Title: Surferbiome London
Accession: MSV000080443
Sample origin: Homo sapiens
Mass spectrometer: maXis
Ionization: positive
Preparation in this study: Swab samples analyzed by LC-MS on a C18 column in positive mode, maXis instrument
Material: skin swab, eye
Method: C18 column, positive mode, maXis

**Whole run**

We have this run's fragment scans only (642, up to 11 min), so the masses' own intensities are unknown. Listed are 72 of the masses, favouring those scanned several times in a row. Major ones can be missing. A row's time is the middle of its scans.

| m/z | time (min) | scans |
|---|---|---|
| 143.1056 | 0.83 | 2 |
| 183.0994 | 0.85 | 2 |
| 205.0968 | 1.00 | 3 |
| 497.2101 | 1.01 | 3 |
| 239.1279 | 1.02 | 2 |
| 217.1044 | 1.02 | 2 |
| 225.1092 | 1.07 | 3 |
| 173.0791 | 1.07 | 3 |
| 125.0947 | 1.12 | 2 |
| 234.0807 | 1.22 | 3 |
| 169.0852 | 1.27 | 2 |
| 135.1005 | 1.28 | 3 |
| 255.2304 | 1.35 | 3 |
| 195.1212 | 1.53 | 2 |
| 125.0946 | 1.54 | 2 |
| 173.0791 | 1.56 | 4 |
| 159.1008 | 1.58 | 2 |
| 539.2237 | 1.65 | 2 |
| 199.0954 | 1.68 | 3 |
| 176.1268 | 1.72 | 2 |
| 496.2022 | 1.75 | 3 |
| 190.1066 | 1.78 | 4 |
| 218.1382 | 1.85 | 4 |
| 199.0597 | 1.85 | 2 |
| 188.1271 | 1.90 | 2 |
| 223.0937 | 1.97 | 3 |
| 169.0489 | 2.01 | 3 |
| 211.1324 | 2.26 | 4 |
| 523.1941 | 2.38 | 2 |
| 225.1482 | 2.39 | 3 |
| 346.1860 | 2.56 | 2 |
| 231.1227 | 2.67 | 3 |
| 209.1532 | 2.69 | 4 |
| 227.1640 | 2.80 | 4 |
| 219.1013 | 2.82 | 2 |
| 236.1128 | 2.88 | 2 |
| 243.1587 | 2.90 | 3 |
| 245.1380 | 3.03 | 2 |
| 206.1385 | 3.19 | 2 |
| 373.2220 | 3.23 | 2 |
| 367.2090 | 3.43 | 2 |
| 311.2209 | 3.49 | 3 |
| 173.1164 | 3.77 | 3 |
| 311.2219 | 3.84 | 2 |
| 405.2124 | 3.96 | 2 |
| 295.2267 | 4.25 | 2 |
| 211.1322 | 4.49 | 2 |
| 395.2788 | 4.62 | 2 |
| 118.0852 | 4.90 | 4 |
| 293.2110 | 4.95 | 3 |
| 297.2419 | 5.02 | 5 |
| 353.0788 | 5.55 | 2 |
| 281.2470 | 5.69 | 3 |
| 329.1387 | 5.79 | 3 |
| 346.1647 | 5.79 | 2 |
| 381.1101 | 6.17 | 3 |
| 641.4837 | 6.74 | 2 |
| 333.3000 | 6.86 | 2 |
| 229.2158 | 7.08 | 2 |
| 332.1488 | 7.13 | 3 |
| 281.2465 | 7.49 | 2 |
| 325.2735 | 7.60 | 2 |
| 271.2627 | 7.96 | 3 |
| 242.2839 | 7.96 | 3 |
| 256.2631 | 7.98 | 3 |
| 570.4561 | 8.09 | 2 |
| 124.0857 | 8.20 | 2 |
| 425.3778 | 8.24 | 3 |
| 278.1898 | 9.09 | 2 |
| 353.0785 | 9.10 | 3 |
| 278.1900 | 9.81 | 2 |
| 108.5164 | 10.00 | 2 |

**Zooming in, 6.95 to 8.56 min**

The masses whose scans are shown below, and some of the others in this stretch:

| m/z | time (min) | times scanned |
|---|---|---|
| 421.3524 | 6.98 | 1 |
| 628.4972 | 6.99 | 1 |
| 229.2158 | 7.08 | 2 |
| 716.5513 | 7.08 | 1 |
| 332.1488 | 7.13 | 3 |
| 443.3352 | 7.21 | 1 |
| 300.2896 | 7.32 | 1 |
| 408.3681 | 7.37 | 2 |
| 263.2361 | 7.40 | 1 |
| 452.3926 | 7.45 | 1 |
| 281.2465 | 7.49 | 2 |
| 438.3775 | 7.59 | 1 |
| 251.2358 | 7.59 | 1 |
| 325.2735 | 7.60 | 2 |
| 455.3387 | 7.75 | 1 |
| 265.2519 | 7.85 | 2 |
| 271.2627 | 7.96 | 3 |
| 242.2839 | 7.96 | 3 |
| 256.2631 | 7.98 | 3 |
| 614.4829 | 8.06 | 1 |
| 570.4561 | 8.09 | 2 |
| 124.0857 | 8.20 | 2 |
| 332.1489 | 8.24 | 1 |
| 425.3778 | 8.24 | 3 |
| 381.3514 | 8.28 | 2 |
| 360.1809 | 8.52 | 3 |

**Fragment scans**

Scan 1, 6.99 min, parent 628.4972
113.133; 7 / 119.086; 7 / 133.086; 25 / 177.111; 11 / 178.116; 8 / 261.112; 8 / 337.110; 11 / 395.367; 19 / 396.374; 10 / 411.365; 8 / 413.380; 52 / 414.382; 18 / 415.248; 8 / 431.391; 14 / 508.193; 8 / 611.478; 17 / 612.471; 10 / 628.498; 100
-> Small ions: 133.086 C6H13O3+, 119.086 C9H11+, 113.133 C8H17+. Commonly read as 133.086 (polyethylene glycol unit), though other structures fit. No formula scored well. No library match.

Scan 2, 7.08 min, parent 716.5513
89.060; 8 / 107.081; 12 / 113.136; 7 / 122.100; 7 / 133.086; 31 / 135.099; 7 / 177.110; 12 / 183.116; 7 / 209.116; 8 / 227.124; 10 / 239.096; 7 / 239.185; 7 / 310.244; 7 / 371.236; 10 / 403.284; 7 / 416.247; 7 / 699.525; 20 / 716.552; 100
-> Tentative composition C36H78NO12+. A better scan would help confirm this.

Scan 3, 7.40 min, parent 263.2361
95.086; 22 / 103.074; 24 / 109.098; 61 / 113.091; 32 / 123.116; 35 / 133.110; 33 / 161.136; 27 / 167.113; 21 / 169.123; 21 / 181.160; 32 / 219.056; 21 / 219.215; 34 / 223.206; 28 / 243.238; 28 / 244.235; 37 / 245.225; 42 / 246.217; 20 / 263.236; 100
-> Ion formula C18H31O+; adduct and structure open. A better scan would help confirm this. Much of the strong signal is not assigned to this ion.

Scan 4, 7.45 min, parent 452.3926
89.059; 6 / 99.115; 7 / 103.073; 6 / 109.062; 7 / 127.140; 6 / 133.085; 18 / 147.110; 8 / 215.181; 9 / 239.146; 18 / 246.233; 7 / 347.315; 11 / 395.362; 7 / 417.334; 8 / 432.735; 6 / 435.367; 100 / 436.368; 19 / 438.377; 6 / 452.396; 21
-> Tentative composition C24H54NO6+. A better scan would help confirm this.
Candidates for C24H50O6 [M+NH4]+, with the chance of each: CCCCCCCCCCCCCCOCCOCCOCCOCCOCCO, p=24%; not listed, p=76%
Assigned peaks: 452.396 C24H54NO6+ precursor; 435.367 C24H51O6+; 347.315 C20H43O4+; 99.115 C7H15+

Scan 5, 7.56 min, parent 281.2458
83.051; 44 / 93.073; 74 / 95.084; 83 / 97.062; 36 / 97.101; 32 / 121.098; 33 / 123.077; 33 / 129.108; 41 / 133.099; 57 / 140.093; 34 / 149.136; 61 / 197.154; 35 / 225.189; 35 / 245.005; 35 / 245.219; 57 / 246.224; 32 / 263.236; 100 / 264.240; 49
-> Ion formula C18H33O2+; adduct and structure open. A better scan would help confirm this. Much of the strong signal is not assigned to this ion.

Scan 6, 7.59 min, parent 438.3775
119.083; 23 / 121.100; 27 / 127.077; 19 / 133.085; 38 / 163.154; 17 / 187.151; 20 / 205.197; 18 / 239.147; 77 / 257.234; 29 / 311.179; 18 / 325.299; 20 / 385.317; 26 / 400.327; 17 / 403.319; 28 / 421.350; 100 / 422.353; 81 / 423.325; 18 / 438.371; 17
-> Losses from the precursor: NH3 to 421.350. Small ions: 163.154 C6H19N4O+, 121.100 C9H13+. Formula candidates: C27H52NOS+ 0.16. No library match.

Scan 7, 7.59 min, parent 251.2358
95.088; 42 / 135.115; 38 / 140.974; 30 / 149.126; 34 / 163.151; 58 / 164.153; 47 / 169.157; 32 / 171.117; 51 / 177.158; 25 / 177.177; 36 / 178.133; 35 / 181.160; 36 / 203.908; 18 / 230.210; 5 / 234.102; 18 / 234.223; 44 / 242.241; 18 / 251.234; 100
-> Tentative composition C17H31O+. A better scan would help confirm this. Much of the strong signal is not assigned to this ion.

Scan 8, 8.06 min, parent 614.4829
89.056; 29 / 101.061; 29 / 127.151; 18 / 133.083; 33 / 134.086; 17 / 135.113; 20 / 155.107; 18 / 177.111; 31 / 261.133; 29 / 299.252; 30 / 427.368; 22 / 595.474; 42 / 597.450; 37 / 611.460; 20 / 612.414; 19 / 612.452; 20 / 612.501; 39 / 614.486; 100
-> Tentative composition C31H68NO10+.

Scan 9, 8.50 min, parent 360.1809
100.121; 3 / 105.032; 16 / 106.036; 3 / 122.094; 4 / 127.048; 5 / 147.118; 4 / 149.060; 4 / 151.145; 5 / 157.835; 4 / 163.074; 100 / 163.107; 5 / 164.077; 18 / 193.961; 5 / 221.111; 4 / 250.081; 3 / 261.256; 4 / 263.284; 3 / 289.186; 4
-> Ion formula C20H26NO5+; adduct and structure open.
Assigned peaks: 163.074 C10H11O2+

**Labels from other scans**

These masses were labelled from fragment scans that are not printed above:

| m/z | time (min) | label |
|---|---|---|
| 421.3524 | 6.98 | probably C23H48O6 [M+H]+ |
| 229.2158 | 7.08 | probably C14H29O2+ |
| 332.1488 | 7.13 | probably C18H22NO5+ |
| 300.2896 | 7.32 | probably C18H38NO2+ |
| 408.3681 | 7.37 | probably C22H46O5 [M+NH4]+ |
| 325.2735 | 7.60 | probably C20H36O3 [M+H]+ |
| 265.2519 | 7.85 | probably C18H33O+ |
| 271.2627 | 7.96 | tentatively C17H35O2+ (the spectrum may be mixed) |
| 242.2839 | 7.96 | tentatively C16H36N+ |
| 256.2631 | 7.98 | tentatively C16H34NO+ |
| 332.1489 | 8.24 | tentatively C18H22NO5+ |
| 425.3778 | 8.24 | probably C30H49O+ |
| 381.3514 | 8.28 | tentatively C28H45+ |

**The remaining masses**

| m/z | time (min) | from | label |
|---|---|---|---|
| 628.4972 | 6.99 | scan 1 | unknown |
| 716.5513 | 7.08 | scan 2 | tentatively C36H78NO12+ |
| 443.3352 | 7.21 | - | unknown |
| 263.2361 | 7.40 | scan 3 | probably C18H31O+ (the spectrum may be mixed) |
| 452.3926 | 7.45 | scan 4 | tentatively C24H54NO6+ |
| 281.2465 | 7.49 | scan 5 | probably C18H33O2+ (the spectrum may be mixed) |
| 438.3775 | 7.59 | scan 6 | unknown |
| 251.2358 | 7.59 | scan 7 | tentatively C17H31O+ (the spectrum may be mixed) |
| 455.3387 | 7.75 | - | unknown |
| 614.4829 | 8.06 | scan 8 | tentatively C31H68NO10+ |
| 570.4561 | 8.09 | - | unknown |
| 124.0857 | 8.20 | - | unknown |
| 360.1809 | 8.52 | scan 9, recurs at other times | C20H26NO5+ (perhaps background, or a peak's tail) |